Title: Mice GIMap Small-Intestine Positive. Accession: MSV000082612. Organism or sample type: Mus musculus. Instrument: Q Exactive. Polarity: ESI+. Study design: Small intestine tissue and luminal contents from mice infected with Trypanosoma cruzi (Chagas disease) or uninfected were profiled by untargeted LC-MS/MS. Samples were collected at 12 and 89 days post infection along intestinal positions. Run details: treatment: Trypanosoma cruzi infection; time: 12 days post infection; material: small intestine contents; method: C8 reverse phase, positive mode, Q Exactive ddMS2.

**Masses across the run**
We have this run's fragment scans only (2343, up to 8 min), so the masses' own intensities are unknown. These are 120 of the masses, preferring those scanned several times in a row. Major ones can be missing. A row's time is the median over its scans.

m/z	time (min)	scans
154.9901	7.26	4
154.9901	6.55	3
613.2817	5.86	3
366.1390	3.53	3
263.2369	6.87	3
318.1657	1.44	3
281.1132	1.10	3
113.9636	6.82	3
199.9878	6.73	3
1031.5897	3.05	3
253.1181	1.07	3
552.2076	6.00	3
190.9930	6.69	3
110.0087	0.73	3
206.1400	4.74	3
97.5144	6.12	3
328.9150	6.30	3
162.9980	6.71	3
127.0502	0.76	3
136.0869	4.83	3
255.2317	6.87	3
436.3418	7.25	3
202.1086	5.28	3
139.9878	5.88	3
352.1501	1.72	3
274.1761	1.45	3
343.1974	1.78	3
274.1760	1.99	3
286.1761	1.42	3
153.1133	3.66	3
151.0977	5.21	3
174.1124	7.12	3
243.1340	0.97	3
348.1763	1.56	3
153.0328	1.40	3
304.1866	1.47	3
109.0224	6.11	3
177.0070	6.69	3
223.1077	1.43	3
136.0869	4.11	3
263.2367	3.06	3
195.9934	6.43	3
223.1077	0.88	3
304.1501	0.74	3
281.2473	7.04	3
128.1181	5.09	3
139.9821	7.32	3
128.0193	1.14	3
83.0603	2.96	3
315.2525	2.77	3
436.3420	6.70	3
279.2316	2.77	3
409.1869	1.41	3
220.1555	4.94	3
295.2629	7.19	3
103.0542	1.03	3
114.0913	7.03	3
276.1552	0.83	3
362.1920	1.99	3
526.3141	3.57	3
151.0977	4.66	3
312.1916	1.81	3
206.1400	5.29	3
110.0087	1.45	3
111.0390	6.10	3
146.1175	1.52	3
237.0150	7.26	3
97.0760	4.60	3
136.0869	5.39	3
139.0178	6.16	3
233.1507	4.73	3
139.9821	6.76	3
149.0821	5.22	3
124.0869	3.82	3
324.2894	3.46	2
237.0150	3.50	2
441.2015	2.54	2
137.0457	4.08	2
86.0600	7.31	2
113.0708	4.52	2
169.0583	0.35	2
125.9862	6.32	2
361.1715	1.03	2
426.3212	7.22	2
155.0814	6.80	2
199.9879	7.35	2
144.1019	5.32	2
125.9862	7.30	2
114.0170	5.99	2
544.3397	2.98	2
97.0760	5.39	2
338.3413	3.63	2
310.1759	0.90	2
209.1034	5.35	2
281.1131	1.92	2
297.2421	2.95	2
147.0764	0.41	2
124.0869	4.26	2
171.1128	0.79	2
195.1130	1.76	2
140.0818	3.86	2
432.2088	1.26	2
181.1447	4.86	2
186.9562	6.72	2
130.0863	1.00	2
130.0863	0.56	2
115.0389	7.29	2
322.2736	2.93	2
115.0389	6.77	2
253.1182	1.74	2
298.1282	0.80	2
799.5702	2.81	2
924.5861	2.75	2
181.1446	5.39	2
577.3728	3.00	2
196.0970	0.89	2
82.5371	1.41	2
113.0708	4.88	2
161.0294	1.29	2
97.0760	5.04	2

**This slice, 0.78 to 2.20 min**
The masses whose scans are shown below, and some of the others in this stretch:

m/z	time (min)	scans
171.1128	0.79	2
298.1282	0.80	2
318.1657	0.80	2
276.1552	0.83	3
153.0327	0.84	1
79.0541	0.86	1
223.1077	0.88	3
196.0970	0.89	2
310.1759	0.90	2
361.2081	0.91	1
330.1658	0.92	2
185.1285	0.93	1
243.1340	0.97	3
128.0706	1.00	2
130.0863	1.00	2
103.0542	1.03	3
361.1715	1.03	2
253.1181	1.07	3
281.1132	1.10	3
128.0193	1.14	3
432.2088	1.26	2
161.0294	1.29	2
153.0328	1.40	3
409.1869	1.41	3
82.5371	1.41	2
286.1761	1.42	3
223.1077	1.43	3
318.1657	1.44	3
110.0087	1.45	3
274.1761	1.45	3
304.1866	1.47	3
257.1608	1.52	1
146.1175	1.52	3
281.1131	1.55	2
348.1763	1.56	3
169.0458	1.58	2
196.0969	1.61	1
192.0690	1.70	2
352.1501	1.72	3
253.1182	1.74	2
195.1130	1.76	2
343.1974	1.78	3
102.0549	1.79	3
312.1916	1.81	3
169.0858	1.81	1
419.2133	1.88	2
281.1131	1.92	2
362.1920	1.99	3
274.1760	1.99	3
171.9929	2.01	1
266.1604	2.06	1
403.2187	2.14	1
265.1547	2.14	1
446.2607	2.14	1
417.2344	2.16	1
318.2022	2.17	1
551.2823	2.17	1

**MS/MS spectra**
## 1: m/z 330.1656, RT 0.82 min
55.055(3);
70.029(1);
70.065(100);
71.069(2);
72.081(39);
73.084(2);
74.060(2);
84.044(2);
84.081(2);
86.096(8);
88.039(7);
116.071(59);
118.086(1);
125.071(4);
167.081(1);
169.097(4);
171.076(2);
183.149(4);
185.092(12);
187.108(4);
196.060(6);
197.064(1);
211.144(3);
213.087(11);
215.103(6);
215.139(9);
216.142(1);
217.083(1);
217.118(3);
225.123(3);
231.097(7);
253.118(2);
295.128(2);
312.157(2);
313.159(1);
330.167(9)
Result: Likely Val-Asp-Pro, CC(C)C(N)C(=O)NC(CC(=O)O)C(=O)N1CCCC1C(=O)O or a close isomer (C14H23N3O6, [M+H]+). Confidence 0.77. Likely class: Carboxylic acids and derivatives.
Fragment ions:
70.065 C4H8N+
72.081 C4H10N+
86.096 C5H12N+
88.039 C3H6NO2+
116.071 C5H10NO2+
125.071 C6H9N2O+
183.149 C10H19N2O+
185.092 C8H13N2O3+
187.108 C8H15N2O3+
196.060 C9H10NO4+
213.087 C9H13N2O4+
215.103 C9H15N2O4+
215.139 C10H19N2O3+
231.097 C9H15N2O5+ (C5H9NO lost)
330.167 C14H24N3O6+ precursor

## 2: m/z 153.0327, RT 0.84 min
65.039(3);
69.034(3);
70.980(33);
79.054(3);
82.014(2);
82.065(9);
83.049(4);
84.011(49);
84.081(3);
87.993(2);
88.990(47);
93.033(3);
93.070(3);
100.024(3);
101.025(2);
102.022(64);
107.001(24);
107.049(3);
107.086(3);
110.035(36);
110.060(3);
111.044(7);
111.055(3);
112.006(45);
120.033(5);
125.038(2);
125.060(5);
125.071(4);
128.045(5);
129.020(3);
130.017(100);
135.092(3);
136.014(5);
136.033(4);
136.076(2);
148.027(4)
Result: Reads as magnesium adduct ion (MgC5H9N2S+). Confidence 0.64.

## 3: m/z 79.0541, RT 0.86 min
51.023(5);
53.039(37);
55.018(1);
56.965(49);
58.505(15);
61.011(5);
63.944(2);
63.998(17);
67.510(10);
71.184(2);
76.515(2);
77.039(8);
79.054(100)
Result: Composition C6H7+; not identified further. Possibly formed in the source.

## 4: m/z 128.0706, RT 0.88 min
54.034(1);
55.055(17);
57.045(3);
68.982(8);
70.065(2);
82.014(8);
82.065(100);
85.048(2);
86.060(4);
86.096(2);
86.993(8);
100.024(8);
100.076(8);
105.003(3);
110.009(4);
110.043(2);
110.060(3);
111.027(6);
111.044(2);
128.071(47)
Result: Ion C6H10NO2+, likely [M+H]+ of C6H9NO2; structure open. Confidence 0.85.
Ranked candidates for C6H9NO2 [M+H]+:
2,3,4,5-tetrahydropyridine-2-carboxylic acid, O=C(O)C1CCCC=N1 15%
not listed 85%
Fragment ions:
55.055 C4H7+ (C2H3NO2 lost)
82.065 C5H8N+ (CH2O2 lost)
100.076 C5H10NO+ (CO lost)
128.071 C6H10NO2+ precursor

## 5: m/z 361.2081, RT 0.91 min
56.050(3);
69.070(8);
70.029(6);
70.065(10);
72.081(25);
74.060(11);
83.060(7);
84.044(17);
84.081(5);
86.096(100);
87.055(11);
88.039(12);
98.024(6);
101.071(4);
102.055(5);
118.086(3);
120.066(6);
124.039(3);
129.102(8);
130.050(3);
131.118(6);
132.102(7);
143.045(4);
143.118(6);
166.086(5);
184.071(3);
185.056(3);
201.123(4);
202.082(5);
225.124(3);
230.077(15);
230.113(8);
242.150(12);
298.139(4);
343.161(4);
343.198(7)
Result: Tentatively Ile-Gln-Thr, CCC(C)C(N)C(=O)NC(CCC(N)=O)C(=O)NC(C(=O)O)C(C)O or a related isomer (C15H28N4O6, [M+H]+). Confidence 0.51.
Ranked candidates for C15H28N4O6 [M+H]+:
Ile-Gln-Thr, CCC(C)C(N)C(=O)NC(CCC(N)=O)C(=O)NC(C(=O)O)C(C)O 25%
Leu-Gln-Thr, CC(C)CC(N)C(=O)NC(CCC(N)=O)C(=O)NC(C(=O)O)C(C)O 7%
not listed 68%
Fragment ions:
69.070 C5H9+
70.029 C3H4NO+
70.065 C4H8N+
72.081 C4H10N+
74.060 C3H8NO+
83.060 C4H7N2+
84.044 C4H6NO+
84.081 C5H10N+
86.096 C5H12N+
87.055 C3H7N2O+
88.039 C3H6NO2+
98.024 C4H4NO2+
101.071 C4H9N2O+
102.055 C4H8NO2+
120.066 C4H10NO3+
129.102 C6H13N2O+
131.118 C6H15N2O+
132.102 C6H14NO2+
143.118 C7H15N2O+
166.086 C9H12NO2+
201.123 C9H17N2O3+
202.082 C7H12N3O4+
230.077 C8H12N3O5+
230.113 C9H16N3O4+
242.150 C11H20N3O3+
343.198 C15H27N4O5+ (H2O lost)

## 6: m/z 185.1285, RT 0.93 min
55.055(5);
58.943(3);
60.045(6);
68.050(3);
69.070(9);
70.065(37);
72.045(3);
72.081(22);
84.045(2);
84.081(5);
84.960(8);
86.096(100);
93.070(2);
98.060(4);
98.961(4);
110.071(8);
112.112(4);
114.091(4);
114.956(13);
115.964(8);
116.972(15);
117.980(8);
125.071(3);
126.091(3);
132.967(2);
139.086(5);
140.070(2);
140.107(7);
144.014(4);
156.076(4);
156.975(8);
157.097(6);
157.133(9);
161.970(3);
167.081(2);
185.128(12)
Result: Ion formula probably C9H17N2O2+. Confidence 0.85. Likely class: Carboxylic acids and derivatives.
Ranked candidates for C9H16N2O2 [M+H]+:
3-methyl-6-(2-methylpropyl)piperazine-2,5-dione, CC(C)CC1NC(=O)C(C)NC1=O 11%
3-[(2S)-Butan-2-yl]-6-methylpiperazine-2,5-dione, CCC(C)C1NC(=O)C(C)NC1=O 8%
not listed 81%
Fragment ions:
55.055 C4H7+
60.045 C2H6NO+
69.070 C5H9+
70.065 C4H8N+
72.081 C4H10N+
84.081 C5H10N+
86.096 C5H12N+ (C4H5NO2 lost)
98.060 C5H8NO+ (C4H9NO lost)
112.112 C7H14N+ (C2H3NO2 lost)
114.091 C6H12NO+ (C3H5NO lost)
139.086 C7H11N2O+ (C2H6O lost)
140.107 C8H14NO+ (CH3NO lost)
157.097 C7H13N2O2+ (C2H4 lost)
157.133 C8H17N2O+ (CO lost)
185.128 C9H17N2O2+ precursor

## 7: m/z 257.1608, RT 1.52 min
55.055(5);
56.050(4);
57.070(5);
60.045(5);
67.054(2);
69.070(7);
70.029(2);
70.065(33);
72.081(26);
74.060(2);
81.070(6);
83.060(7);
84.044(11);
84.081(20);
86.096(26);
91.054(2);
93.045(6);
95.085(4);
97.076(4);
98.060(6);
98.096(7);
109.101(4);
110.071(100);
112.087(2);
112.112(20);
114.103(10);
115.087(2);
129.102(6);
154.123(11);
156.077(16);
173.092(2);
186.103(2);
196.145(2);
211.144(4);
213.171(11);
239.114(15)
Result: Ion formula probably C11H21N4O3+. The call may need more than this one scan. Confidence 0.57.
Fragment ions:
55.055 C4H7+
56.050 C3H6N+
57.070 C4H9+
60.045 C2H6NO+
69.070 C5H9+
70.065 C4H8N+
72.081 C4H10N+
81.070 C6H9+
83.060 C4H7N2+
84.044 C4H6NO+
84.081 C5H10N+
86.096 C5H12N+
93.045 C5H5N2+
98.060 C5H8NO+
98.096 C6H12N+
109.101 C8H13+
110.071 C5H8N3+
112.112 C7H14N+
114.103 C5H12N3+
129.102 C6H13N2O+
154.123 C9H16NO+
156.077 C6H10N3O2+
213.171 C10H21N4O+ (CO2 lost)

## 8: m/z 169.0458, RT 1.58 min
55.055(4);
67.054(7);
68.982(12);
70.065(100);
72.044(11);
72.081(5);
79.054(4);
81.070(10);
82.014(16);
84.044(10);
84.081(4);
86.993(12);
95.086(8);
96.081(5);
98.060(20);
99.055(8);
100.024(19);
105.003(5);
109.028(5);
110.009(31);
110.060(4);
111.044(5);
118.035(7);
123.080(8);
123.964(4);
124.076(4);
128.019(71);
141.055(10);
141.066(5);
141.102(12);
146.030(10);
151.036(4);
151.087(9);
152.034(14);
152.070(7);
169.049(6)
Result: By mass alone: 99.055 C4H7N2O+, 67.054 C5H7+. No formula scored well. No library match.

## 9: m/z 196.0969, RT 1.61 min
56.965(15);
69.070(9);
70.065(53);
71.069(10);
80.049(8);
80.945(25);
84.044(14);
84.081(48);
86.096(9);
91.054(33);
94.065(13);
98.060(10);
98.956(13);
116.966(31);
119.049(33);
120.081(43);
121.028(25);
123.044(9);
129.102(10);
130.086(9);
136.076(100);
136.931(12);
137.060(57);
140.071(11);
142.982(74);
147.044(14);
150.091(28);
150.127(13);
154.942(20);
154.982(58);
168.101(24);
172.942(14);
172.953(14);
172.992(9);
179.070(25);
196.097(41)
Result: Likely Tyrosine methyl ester, COC(=O)C(N)Cc1ccc(O)cc1 (C10H13NO3, [M+H]+). Confidence 0.71.
Ranked candidates for C10H13NO3 [M+H]+:
Tyrosine methyl ester, COC(=O)C(N)Cc1ccc(O)cc1 71%
N-Acetyldopamine, CC(=O)NCCc1ccc(O)c(O)c1 4%
not listed 25%
Fragment ions:
69.070 C5H9+
70.065 C4H8N+
80.049 C5H6N+
84.044 C4H6NO+
84.081 C5H10N+
91.054 C7H7+ benzyl/tropylium
94.065 C6H8N+
98.060 C5H8NO+ (C5H6O2 lost)
119.049 C8H7O+ (C2H7NO2 lost)
120.081 C8H10N+ phenylalanine immonium
121.028 C7H5O2+ (C3H9NO lost)
123.044 C7H7O2+ (C3H7NO lost)
130.086 C6H12NO2+ (C4H2O lost)
136.076 C8H10NO+ tyrosine immonium
137.060 C8H9O2+ (C2H5NO lost)
140.071 C7H10NO2+ (C3H4O lost)
147.044 C9H7O2+
150.091 C9H12NO+ (CH2O2 lost)
168.101 C9H14NO2+ (CO lost)
179.070 C10H11O3+ (NH3 lost)
196.097 C10H14NO3+ precursor

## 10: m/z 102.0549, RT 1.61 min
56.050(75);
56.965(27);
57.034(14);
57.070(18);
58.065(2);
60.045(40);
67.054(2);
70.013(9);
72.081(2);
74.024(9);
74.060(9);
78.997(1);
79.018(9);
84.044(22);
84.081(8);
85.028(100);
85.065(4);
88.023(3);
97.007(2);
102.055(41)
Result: Ion C4H8NO2+, likely [M+H]+ of C4H7NO2; structure open. Confidence 0.79.
Fragment ions:
56.050 C3H6N+ (CH2O2 lost)
57.034 C3H5O+ (CH3NO lost)
60.045 C2H6NO+ (C2H2O lost)
74.024 C2H4NO2+ (C2H4 lost)
74.060 C3H8NO+ (CO lost)
84.044 C4H6NO+ (H2O lost)
85.028 C4H5O2+ (NH3 lost)
102.055 C4H8NO2+ precursor

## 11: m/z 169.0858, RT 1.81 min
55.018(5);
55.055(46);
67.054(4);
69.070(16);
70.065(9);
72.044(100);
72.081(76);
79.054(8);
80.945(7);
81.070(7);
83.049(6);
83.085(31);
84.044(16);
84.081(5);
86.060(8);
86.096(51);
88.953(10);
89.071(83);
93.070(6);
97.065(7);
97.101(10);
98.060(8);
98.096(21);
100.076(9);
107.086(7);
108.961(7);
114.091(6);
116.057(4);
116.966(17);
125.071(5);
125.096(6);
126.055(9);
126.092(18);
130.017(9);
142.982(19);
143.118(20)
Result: Neutral losses: C3H2O3 to 83.085. By mass alone: 126.055 C6H8NO2+, 125.096 C8H13O+, 125.071 C6H9N2O+, 107.086 C8H11+, 100.076 C5H10NO+, 98.060 C5H8NO+, 97.101 C7H13+, 97.065 C6H9O+, 93.070 C7H9+, 89.071 C3H9N2O+, 83.085 C6H11+, 83.049 C5H7O+, 81.070 C6H9+, 79.054 C6H7+, 69.070 C5H9+, 55.055 C4H7+. No formula scored well. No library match.

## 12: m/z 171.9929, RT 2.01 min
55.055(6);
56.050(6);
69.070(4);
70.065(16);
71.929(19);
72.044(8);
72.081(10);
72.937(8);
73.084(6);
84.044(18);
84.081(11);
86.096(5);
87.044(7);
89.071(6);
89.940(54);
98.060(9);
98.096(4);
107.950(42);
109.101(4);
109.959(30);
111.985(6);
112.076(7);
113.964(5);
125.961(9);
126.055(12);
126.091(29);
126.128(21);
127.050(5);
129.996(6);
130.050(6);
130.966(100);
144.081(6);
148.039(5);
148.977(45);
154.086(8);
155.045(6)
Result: Reads as iron adduct ion (FeC4H8N2O2+). Confidence 0.90.

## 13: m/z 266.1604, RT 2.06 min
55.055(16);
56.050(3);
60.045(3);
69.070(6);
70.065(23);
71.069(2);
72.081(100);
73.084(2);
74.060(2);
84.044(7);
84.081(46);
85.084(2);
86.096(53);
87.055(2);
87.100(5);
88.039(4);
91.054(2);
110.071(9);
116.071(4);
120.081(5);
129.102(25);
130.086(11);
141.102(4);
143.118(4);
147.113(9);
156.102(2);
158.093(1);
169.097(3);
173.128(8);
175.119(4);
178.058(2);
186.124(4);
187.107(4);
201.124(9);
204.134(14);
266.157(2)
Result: Neutral losses: C6H12O6 to 86.096. By mass alone: 173.128 C8H17N2O2+, 147.113 C6H15N2O2+, 130.086 C6H12NO2+, 129.102 C6H13N2O+, 110.071 C5H8N3+, 86.096 C5H12N+, 84.081 C5H10N+, 72.081 C4H10N+, 70.065 C4H8N+, 69.070 C5H9+, 55.055 C4H7+. Formula candidates: C12H20N5O2+ 0.10. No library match.

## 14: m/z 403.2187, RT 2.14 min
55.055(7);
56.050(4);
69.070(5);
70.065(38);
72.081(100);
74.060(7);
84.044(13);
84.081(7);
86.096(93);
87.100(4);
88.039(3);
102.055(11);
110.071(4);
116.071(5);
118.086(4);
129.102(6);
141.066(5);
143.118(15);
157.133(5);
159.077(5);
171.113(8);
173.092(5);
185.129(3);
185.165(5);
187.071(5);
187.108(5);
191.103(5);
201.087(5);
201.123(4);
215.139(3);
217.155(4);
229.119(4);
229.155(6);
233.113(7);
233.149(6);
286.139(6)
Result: Ion C17H31N4O7+, likely [M+H]+ of C17H30N4O7; structure open. Confidence 0.94.
Fragment ions:
55.055 C4H7+
69.070 C5H9+
70.065 C4H8N+
72.081 C4H10N+
74.060 C3H8NO+
84.044 C4H6NO+
84.081 C5H10N+
86.096 C5H12N+
102.055 C4H8NO2+
116.071 C5H10NO2+
129.102 C6H13N2O+
141.066 C6H9N2O2+
143.118 C7H15N2O+
157.133 C8H17N2O+
159.077 C6H11N2O3+
171.113 C8H15N2O2+
173.092 C7H13N2O3+
185.165 C10H21N2O+
187.071 C7H11N2O4+
187.108 C8H15N2O3+
191.103 C7H15N2O4+
201.087 C8H13N2O4+
201.123 C9H17N2O3+
217.155 C10H21N2O3+
229.155 C11H21N2O3+
233.113 C9H17N2O5+
233.149 C10H21N2O4+
286.139 C12H20N3O5+

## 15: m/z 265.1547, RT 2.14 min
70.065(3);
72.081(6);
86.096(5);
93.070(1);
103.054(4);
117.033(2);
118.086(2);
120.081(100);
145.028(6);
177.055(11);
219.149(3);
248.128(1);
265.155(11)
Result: Phenylalanylvaline, C14H20N2O3, [M+H]+, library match (level 2). SMILES CC(C)C(NC(=O)C(N)Cc1ccccc1)C(=O)O Stereochemistry is not determined.
Fragment ions:
70.065 C4H8N+
72.081 C4H10N+ valine immonium
86.096 C5H12N+
103.054 C8H7+
118.086 C5H12NO2+ from *NC(C(=O)O)C(C)C
120.081 C8H10N+ phenylalanine immonium
219.149 C13H19N2O+ (CH2O2 lost)
265.155 C14H21N2O3+ precursor

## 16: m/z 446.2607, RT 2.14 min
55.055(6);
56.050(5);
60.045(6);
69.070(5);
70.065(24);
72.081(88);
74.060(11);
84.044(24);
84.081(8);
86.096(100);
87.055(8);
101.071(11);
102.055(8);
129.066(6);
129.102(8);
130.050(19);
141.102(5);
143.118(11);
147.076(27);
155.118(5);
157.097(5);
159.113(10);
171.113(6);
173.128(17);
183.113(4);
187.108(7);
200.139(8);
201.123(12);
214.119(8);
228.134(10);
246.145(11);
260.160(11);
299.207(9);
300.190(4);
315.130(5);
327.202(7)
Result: Composition C19H36N5O7+; not identified further. This ion alone may not settle the call. Confidence 0.93.
Fragment ions:
55.055 C4H7+
56.050 C3H6N+
60.045 C2H6NO+
69.070 C5H9+
70.065 C4H8N+
72.081 C4H10N+
74.060 C3H8NO+
84.044 C4H6NO+
84.081 C5H10N+
86.096 C5H12N+
87.055 C3H7N2O+
101.071 C4H9N2O+
102.055 C4H8NO2+
129.066 C5H9N2O2+
129.102 C6H13N2O+
130.050 C5H8NO3+
141.102 C7H13N2O+
143.118 C7H15N2O+
147.076 C5H11N2O3+
155.118 C8H15N2O+
157.097 C7H13N2O2+
159.113 C7H15N2O2+
171.113 C8H15N2O2+
173.128 C8H17N2O2+
183.113 C9H15N2O2+
187.108 C8H15N2O3+
200.139 C9H18N3O2+
201.123 C9H17N2O3+
214.119 C9H16N3O3+
228.134 C10H18N3O3+
246.145 C10H20N3O4+
260.160 C11H22N3O4+
299.207 C14H27N4O3+
315.130 C12H19N4O6+
327.202 C15H27N4O4+

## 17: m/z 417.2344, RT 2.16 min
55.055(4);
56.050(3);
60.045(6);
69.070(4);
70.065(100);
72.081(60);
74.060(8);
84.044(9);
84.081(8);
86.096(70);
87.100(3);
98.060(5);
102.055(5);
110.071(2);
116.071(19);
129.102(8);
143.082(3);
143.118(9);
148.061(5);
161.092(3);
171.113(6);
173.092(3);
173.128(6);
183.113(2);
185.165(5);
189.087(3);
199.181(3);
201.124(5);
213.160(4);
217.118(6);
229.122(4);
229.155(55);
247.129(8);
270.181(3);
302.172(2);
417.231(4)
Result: Ion C18H33N4O7+, likely [M+H]+ of C18H32N4O7; structure open. Confidence 0.99.
Fragment ions:
55.055 C4H7+
60.045 C2H6NO+
69.070 C5H9+
70.065 C4H8N+
72.081 C4H10N+
74.060 C3H8NO+
84.044 C4H6NO+
84.081 C5H10N+
86.096 C5H12N+
98.060 C5H8NO+
102.055 C4H8NO2+
116.071 C5H10NO2+
129.102 C6H13N2O+
143.118 C7H15N2O+
148.061 C5H10NO4+
171.113 C8H15N2O2+
173.128 C8H17N2O2+
185.165 C10H21N2O+
201.124 C9H17N2O3+
217.118 C9H17N2O4+
229.155 C11H21N2O3+
247.129 C10H19N2O5+
417.231 C18H33N4O7+ precursor

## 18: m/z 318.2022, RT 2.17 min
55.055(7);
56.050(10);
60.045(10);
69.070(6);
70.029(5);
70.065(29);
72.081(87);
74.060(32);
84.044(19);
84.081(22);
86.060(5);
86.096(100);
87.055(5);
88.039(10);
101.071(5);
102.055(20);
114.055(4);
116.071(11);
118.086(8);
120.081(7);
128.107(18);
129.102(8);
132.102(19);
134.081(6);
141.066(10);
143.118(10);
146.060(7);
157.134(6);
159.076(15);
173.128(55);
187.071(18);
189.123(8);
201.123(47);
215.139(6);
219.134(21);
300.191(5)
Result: Ion C14H28N3O5+, likely [M+H]+ of C14H27N3O5; structure open. Confidence 0.98.
Ranked candidates for C14H27N3O5 [M+H]+:
Val-Thr-Val, CC(C)C(N)C(=O)NC(C(=O)NC(C(=O)O)C(C)C)C(C)O 26%
not listed 74%
Fragment ions:
55.055 C4H7+
56.050 C3H6N+
60.045 C2H6NO+
69.070 C5H9+
70.029 C3H4NO+
70.065 C4H8N+
72.081 C4H10N+
74.060 C3H8NO+
84.044 C4H6NO+
84.081 C5H10N+
86.060 C4H8NO+
86.096 C5H12N+
87.055 C3H7N2O+
88.039 C3H6NO2+
101.071 C4H9N2O+
102.055 C4H8NO2+
114.055 C5H8NO2+
116.071 C5H10NO2+
118.086 C5H12NO2+
120.081 C8H10N+
128.107 C7H14NO+
129.102 C6H13N2O+
132.102 C6H14NO2+
134.081 C5H12NO3+
141.066 C6H9N2O2+
143.118 C7H15N2O+
146.060 C9H8NO+
157.134 C8H17N2O+
159.076 C6H11N2O3+
173.128 C8H17N2O2+
187.071 C7H11N2O4+
189.123 C8H17N2O3+
201.123 C9H17N2O3+
215.139 C10H19N2O3+
219.134 C9H19N2O4+ (C5H9NO lost)
300.191 C14H26N3O4+ (H2O lost)

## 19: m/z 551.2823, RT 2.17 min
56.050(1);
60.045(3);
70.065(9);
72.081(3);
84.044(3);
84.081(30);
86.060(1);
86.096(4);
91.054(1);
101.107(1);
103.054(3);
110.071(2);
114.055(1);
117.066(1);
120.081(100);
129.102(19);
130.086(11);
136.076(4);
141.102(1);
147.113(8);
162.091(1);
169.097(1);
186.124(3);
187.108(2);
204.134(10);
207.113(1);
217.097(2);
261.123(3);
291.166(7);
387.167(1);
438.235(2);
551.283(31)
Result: Elutes with scan 15, and the two masses fit one molecule, C14H20N2O3, as [M+H]+ there and [2M+Na]+ here. Going by this scan only: Composition C25H39N6O8+; not identified further. Confidence 0.99. Likely class: Polypeptides.
Fragment ions:
70.065 C4H8N+
84.081 C5H10N+
120.081 C8H10N+
129.102 C6H13N2O+
130.086 C6H12NO2+
147.113 C6H15N2O2+
204.134 C8H18N3O3+
291.166 C11H23N4O5+
551.283 C25H39N6O8+ precursor

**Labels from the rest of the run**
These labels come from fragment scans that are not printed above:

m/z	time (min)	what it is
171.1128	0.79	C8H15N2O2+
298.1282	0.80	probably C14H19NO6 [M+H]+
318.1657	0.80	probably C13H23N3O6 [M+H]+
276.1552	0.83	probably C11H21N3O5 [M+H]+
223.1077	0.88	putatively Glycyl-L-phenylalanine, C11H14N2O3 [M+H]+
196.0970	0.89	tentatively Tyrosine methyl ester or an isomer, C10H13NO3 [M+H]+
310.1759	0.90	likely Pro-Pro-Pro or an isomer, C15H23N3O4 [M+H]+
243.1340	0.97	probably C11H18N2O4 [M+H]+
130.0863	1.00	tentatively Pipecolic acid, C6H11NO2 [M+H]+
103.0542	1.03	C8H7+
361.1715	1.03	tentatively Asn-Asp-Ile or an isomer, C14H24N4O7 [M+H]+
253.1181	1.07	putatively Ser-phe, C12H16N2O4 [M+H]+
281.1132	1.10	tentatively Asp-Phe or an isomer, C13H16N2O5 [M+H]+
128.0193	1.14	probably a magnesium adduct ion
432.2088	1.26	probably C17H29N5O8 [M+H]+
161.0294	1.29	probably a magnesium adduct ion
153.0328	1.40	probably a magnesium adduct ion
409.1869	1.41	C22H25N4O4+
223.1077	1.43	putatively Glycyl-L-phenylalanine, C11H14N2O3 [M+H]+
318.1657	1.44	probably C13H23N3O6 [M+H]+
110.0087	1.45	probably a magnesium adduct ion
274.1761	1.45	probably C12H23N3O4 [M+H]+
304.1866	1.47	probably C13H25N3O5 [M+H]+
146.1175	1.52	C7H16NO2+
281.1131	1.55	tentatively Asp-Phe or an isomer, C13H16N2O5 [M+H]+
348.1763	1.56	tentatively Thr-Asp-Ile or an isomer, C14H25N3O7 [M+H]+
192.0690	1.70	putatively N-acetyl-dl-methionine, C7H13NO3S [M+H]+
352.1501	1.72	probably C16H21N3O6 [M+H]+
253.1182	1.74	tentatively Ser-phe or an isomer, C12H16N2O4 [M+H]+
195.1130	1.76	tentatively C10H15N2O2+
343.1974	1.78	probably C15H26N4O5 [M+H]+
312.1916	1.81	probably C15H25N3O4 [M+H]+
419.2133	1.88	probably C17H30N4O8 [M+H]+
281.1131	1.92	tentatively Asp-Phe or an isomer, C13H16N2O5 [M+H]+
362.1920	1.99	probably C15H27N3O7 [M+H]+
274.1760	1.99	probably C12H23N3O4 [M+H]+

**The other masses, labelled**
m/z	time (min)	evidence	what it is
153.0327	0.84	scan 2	probably a magnesium adduct ion
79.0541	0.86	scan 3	probably C6H7+
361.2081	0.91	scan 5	tentatively Ile-Gln-Thr or an isomer, C15H28N4O6 [M+H]+
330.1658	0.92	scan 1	likely Val-Asp-Pro or an isomer, C14H23N3O6 [M+H]+
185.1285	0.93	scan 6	tentatively C9H17N2O2+
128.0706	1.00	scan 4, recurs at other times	probably C6H9NO2 [M+H]+ (perhaps background, or a peak's tail)
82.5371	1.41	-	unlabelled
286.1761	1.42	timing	probably [M+H-H2O]+ of the molecule that gives 304.1866 (C13H25N3O5)
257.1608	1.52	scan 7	tentatively C11H21N4O3+
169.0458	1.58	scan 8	unlabelled
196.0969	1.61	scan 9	likely Tyrosine methyl ester, C10H13NO3 [M+H]+
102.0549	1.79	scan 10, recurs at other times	probably C4H7NO2 [M+H]+ (perhaps background, or a peak's tail)
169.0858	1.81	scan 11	unlabelled
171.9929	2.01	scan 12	probably an iron adduct ion
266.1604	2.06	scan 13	unlabelled
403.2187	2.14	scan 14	probably C17H30N4O7 [M+H]+
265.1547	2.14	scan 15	putatively Phenylalanylvaline, C14H20N2O3 [M+H]+
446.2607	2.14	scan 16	probably C19H36N5O7+
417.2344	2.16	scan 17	probably C18H32N4O7 [M+H]+
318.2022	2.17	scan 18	probably C14H27N3O5 [M+H]+
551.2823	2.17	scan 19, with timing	C25H39N6O8+, though it may just be [2M+Na]+ of the molecule that gives 265.1547 (putatively Phenylalanylvaline)

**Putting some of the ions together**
- At 1.47 min, 2 masses probably come from one molecule, C13H25N3O5: 304.1866 [M+H]+ and 286.1761 [M+H-H2O]+.